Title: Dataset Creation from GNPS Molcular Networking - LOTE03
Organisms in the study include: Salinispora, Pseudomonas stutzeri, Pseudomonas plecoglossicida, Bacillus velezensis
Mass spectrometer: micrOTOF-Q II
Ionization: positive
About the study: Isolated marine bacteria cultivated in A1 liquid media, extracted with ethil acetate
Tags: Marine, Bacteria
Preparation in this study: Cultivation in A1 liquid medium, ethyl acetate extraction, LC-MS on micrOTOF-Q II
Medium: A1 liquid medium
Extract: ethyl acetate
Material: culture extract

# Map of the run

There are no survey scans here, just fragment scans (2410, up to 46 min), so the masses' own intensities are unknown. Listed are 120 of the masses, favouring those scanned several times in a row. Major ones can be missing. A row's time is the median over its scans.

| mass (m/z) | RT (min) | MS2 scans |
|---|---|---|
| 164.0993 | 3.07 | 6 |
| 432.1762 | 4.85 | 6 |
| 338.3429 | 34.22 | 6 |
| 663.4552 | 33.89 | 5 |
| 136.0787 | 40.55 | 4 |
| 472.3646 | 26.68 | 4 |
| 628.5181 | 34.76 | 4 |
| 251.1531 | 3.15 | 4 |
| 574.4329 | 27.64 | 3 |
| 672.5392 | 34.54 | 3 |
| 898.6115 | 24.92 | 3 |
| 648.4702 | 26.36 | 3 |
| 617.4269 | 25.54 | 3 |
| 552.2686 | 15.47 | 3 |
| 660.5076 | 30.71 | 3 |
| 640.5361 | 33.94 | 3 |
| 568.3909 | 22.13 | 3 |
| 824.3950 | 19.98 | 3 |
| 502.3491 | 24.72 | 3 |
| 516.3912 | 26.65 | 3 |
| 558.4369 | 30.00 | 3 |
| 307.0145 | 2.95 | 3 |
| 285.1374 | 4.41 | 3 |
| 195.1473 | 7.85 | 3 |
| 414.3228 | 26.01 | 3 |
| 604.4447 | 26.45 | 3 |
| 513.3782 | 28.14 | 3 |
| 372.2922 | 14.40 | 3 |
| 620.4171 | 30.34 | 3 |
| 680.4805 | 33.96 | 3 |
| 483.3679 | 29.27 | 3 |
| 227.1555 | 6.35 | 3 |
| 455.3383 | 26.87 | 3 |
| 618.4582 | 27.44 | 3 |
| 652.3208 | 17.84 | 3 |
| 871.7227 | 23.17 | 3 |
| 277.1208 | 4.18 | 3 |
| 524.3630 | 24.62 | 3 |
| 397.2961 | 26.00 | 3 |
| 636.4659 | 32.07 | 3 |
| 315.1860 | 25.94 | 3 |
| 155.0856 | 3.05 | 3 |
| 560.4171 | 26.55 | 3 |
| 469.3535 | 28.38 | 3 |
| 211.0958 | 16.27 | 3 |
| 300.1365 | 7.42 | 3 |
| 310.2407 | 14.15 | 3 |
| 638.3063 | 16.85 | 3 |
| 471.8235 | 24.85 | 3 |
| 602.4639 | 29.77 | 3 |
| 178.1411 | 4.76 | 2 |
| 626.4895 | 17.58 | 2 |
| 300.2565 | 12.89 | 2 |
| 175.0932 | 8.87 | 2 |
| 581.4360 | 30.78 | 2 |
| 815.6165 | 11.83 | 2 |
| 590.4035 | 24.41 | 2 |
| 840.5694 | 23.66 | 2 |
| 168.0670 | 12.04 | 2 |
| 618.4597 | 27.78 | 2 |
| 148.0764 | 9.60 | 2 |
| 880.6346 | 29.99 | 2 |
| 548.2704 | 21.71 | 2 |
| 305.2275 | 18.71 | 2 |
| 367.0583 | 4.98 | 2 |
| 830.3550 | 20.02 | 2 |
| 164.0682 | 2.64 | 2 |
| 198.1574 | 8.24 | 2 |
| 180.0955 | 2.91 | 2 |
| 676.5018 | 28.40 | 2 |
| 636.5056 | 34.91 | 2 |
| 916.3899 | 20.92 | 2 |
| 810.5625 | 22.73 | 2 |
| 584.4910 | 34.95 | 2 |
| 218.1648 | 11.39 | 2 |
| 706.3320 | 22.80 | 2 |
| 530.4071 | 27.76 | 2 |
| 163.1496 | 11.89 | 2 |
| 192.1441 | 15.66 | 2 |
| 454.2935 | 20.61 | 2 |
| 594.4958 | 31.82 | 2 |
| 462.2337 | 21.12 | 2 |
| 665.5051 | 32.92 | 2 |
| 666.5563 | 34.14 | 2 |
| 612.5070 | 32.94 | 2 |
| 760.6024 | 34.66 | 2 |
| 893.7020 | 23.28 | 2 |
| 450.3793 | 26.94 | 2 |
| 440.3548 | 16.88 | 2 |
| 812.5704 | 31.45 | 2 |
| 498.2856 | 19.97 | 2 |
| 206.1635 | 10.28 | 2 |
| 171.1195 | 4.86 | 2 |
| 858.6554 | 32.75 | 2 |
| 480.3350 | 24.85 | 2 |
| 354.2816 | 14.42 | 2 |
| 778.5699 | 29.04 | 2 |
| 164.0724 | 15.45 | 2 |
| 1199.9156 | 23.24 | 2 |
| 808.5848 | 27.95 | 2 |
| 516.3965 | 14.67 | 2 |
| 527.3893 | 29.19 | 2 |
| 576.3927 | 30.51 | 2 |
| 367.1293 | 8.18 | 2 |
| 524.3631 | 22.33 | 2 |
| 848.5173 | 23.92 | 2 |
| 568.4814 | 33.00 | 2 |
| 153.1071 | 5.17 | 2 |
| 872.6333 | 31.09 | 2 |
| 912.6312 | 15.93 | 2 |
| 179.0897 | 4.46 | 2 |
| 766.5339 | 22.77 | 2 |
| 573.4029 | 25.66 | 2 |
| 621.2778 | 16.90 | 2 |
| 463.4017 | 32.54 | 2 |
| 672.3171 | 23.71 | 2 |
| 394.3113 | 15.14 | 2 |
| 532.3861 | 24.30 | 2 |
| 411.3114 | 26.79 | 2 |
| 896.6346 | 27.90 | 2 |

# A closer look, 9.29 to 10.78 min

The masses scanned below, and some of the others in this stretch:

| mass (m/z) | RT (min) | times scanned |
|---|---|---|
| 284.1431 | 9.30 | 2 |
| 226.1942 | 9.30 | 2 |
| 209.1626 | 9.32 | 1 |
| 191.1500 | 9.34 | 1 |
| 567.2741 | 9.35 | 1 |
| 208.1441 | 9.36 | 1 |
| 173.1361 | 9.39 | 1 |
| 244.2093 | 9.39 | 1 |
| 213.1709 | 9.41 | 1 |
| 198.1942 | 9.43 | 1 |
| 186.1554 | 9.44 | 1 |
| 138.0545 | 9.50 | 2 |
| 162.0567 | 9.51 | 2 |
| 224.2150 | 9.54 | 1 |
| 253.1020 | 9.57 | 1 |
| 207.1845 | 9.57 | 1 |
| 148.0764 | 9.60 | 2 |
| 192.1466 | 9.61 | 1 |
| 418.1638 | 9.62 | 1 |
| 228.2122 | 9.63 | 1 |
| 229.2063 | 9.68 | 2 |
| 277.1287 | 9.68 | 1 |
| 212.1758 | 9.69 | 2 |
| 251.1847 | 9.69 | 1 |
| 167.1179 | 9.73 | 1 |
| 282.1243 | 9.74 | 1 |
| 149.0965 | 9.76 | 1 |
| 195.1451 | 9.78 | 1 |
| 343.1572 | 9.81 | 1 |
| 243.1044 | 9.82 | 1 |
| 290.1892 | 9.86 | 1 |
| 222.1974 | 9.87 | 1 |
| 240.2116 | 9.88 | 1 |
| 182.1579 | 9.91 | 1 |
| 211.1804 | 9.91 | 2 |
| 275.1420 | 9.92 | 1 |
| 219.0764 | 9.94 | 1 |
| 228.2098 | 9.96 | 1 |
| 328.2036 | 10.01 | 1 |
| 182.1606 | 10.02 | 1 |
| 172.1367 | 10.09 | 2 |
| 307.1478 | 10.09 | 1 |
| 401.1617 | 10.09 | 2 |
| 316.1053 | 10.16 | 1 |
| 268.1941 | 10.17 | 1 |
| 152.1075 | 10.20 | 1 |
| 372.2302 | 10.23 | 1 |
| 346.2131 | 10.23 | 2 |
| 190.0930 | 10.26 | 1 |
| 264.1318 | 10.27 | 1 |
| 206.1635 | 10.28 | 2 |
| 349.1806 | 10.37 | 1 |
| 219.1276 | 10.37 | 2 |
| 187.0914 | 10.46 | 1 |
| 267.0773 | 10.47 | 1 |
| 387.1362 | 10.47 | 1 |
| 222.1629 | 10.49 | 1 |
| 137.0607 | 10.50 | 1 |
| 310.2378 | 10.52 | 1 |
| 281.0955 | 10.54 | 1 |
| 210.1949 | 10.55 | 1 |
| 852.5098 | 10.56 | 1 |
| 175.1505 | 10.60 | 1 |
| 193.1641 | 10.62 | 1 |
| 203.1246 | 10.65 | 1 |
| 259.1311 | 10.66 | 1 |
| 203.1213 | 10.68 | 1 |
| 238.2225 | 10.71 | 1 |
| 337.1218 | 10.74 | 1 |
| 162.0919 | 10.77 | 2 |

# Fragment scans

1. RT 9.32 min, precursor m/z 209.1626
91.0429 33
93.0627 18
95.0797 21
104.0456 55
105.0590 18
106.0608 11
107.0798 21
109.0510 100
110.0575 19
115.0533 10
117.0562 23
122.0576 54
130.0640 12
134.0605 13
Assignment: Tentative formulas, best first: C7H21N4O3+ 0.17.

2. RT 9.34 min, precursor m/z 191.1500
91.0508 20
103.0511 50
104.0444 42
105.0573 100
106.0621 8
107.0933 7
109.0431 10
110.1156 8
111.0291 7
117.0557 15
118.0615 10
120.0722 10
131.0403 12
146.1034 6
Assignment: Tentative formulas, best first: C7H19N4O2+ 0.27.

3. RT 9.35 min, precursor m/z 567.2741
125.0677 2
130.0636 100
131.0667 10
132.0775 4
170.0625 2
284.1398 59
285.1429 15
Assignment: The ion is C32H35N6O4+. Likely class: Carboxylic acids and derivatives.
Peak formulas, by exact mass: 130.0636: C9H8N+; 132.0775: C4H10N3O2+; 284.1398: C16H18N3O2+

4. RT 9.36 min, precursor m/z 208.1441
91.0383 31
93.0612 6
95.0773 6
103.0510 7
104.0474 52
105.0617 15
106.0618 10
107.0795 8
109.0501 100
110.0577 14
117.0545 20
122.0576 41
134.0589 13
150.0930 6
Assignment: No confident match or formula.

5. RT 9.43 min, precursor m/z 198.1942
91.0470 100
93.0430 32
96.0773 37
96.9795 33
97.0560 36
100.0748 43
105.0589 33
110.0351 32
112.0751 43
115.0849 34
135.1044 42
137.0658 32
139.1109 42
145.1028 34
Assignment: No annotation.

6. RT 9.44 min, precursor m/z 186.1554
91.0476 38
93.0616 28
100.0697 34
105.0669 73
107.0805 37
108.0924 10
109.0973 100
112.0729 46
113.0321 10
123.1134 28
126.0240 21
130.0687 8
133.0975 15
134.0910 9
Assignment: No annotation.

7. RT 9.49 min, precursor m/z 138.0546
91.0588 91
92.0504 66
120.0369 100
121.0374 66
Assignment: Ion formula probably C7H8NO2+. Some main peaks are unassigned, so the spectrum may be mixed.

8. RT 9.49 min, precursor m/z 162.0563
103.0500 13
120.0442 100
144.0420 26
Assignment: C9H8NO2+; most likely C9H7NO2 as [M+H]+. No structure assigned.
Peak formulas, by exact mass: 120.0442: C7H6NO+ loss of C2H2O
Chance of each structure for C9H7NO2 [M+H]+: 2,4-Quinolinediol, Oc1cc(O)c2ccccc2n1: 0.37; other: 0.63

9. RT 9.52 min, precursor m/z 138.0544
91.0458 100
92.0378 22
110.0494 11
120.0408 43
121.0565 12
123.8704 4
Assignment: Ion formula probably C7H8NO2+. A better scan would help confirm this. Some main peaks are unassigned, so the spectrum may be mixed.

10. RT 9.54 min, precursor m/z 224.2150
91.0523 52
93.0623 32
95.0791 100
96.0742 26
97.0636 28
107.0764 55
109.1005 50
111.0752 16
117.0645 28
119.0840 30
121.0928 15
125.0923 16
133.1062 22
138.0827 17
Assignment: Not annotated.

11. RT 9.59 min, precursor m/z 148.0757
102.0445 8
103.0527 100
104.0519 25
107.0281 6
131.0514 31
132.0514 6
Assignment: The ion is C9H10NO+.
Peak formulas, by exact mass: 103.0527: C8H7+ loss of CH3NO

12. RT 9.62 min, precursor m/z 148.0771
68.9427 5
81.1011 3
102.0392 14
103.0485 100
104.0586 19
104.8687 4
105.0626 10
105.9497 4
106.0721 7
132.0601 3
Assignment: The ion is C9H10NO+. A better scan would help confirm this. Some main peaks are unassigned, so the spectrum may be mixed.

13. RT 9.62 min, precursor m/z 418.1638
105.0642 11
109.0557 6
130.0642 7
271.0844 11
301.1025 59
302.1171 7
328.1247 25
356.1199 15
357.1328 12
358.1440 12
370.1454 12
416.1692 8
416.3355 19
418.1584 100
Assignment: Precursor loses C2H4O2 to 358.1440. By mass alone: 105.0642 C3H9N2O2+.

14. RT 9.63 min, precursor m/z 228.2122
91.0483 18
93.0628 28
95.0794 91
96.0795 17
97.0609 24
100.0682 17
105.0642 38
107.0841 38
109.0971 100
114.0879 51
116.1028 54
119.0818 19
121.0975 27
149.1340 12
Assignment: Unassigned.

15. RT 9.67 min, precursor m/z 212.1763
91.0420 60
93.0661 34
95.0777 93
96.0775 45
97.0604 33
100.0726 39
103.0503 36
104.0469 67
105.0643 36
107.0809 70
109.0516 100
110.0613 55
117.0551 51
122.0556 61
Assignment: Not annotated.

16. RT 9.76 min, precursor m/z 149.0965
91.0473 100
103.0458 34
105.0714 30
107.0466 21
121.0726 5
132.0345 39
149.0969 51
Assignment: Ion formula probably C10H13O+. Some main peaks are unassigned, so the spectrum may be mixed.

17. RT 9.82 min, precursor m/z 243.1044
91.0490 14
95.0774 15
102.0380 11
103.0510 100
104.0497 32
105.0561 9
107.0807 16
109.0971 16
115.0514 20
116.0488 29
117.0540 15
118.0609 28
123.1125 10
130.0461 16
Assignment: By mass alone: 117.0540 C5H9O3+.

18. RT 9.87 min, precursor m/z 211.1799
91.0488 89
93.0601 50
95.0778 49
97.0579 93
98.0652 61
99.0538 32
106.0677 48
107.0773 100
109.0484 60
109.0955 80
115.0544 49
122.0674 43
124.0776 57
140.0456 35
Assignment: By mass alone: 124.0776 C7H10NO+.

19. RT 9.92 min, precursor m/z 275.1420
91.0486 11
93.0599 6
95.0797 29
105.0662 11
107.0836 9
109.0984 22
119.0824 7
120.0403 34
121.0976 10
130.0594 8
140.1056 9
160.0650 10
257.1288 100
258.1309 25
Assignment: Precursor loses H2O to 257.1288, C6H12O6 to 95.0797.

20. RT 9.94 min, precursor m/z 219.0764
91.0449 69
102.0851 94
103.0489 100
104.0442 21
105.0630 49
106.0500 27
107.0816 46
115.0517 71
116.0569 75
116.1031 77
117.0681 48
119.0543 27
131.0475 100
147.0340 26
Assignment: By mass alone: 103.0489 C3H7N2O2+.

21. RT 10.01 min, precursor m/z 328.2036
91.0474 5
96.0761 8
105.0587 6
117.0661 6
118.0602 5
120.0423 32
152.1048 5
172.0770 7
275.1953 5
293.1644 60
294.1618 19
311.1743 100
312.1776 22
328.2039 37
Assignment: The ion is C19H26N3O2+.
Peak formulas, by exact mass: 117.0661: C4H9N2O2+; 118.0602: C3H8N3O2+; 172.0770: C11H10NO+; 293.1644: C19H21N2O+ loss of H2O + NH3; 294.1618: C18H20N3O+; 311.1743: C19H23N2O2+ loss of NH3; 328.2039: C19H26N3O2+ (precursor)

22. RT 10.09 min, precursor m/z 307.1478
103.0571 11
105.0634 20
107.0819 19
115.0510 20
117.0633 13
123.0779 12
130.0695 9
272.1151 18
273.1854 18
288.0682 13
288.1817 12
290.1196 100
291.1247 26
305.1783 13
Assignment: Tentative formulas, best first: C16H20FN2O3+ 0.10. Precursor loses NH3 to 290.1196.

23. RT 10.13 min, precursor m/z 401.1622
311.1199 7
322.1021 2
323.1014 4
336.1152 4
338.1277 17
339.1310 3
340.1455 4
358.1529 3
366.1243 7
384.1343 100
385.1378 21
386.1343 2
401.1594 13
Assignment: Ion formula probably C23H21N4O3+.
Peak formulas, by exact mass: 311.1199: C21H15N2O+ loss of C2H6N2O2; 336.1152: C22H14N3O+; 338.1277: C22H16N3O+ loss of CH5NO2; 340.1455: C22H18N3O+ loss of CH3NO2; 366.1243: C23H16N3O2+ loss of H2O + NH3; 384.1343: C23H18N3O3+ loss of NH3; 401.1594: C23H21N4O3+ (precursor)

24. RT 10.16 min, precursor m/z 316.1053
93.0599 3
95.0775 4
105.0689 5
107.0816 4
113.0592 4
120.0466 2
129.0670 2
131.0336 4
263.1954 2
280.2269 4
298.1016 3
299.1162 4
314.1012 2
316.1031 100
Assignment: No annotation.

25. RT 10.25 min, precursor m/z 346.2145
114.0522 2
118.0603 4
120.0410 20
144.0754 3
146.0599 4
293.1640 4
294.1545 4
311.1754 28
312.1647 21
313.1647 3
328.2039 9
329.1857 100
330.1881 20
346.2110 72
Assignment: Ion formula probably C19H28N3O3+.
Peak formulas, by exact mass: 118.0603: C3H8N3O2+; 311.1754: C19H23N2O2+ loss of H2O + NH3; 328.2039: C19H26N3O2+ loss of H2O; 329.1857: C19H25N2O3+ loss of NH3; 346.2110: C19H28N3O3+ (precursor)

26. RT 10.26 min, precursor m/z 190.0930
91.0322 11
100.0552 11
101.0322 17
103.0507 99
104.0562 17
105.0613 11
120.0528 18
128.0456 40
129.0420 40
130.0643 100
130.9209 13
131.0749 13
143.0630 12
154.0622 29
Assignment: No confident match or formula.

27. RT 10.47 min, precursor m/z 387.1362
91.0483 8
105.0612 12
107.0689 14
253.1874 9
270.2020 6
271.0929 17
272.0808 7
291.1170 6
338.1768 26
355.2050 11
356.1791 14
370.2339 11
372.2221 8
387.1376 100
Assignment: By mass alone: 107.0689 C4H11O3+.

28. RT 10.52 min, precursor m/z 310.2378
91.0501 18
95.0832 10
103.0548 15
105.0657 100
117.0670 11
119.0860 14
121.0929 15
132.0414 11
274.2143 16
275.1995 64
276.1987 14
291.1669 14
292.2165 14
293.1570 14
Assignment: Precursor loses H2O + NH3 to 275.1995, 2 H2O to 274.2143.

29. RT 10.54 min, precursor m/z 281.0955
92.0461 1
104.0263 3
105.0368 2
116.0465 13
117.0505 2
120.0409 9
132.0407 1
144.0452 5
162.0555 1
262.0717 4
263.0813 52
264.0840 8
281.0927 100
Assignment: C16H13N2O3+; most likely C16H12N2O3 as [M+H]+. No structure assigned.
Peak formulas, by exact mass: 144.0452: C9H6NO+; 263.0813: C16H11N2O2+ loss of H2O; 281.0927: C16H13N2O3+ (precursor)

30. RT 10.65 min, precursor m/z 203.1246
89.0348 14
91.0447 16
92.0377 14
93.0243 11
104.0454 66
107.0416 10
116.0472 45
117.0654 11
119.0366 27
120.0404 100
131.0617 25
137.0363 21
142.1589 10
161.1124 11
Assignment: Precursor loses C2H2O to 161.1124.

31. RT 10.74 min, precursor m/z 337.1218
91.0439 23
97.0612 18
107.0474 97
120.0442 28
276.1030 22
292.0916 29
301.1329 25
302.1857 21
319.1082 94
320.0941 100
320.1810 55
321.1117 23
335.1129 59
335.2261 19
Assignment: Tentative formulas, best first: C16H21N2O4S+ 0.59; C14H22N2NaO4S+ 0.16. If right, neutral C16H20N2O4S, [M+H]+. Under C16H21N2O4S+: fragments: 320.0941 C16H18NO4S+, 319.1082 C16H19N2O3S+, 276.1030 C15H18NO2S+, 120.0442 C7H6NO+, 107.0474 C7H7O+. Precursor loses NH3 to 320.0941, H2O to 319.1082.

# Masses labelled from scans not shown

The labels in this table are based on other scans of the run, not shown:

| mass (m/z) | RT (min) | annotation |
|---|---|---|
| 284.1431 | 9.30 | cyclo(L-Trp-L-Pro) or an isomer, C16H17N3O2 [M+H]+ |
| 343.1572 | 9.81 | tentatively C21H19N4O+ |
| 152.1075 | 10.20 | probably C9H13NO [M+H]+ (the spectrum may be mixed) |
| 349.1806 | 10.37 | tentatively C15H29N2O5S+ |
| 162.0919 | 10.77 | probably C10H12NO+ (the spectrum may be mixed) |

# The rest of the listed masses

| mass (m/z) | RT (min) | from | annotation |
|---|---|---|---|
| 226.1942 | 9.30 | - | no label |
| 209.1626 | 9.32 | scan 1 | no label |
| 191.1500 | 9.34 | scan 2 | no label |
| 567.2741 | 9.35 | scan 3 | C32H35N6O4+ |
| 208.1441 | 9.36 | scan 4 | no label |
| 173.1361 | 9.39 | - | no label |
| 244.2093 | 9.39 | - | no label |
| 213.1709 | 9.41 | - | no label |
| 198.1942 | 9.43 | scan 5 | no label |
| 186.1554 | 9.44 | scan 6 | no label |
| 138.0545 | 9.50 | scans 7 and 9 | tentatively C7H8NO2+ (the spectrum may be mixed) |
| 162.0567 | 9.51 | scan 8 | probably C9H7NO2 [M+H]+ |
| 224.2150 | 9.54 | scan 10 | no label |
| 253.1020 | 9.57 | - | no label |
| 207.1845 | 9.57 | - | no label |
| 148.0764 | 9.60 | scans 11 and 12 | C9H10NO+ |
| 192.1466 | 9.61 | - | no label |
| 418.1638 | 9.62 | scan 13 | no label |
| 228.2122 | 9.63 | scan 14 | no label |
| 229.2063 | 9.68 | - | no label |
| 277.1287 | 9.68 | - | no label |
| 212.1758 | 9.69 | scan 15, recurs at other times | no label (perhaps background, or a peak's tail) |
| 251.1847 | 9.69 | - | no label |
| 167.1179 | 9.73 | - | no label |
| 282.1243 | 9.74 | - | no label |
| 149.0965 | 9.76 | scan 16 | tentatively C10H13O+ (the spectrum may be mixed) |
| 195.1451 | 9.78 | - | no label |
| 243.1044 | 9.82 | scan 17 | no label |
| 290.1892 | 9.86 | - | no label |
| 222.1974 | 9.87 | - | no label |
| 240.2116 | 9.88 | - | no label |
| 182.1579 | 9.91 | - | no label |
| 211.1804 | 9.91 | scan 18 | no label |
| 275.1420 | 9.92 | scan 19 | no label |
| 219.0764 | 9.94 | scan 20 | no label |
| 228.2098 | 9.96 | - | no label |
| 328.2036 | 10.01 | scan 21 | C19H26N3O2+ |
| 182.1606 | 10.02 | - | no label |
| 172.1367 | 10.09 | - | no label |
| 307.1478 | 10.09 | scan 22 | no label |
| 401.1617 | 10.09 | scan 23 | tentatively C23H21N4O3+ |
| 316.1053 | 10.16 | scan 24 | no label |
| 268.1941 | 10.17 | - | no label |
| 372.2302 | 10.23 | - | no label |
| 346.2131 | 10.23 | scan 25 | tentatively C19H28N3O3+ |
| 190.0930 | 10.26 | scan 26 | no label |
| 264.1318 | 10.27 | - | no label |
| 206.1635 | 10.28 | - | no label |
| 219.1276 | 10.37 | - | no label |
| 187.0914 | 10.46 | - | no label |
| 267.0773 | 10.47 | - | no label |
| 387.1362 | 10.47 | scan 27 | no label |
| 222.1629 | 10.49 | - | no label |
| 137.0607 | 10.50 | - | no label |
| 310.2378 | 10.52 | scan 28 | no label |
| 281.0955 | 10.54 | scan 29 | probably C16H12N2O3 [M+H]+ |
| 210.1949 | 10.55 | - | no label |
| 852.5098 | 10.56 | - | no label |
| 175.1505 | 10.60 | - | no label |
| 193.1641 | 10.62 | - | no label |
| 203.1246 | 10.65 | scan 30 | no label |
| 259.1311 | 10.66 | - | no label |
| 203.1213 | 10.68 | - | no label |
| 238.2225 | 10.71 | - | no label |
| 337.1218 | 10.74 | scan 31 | no label |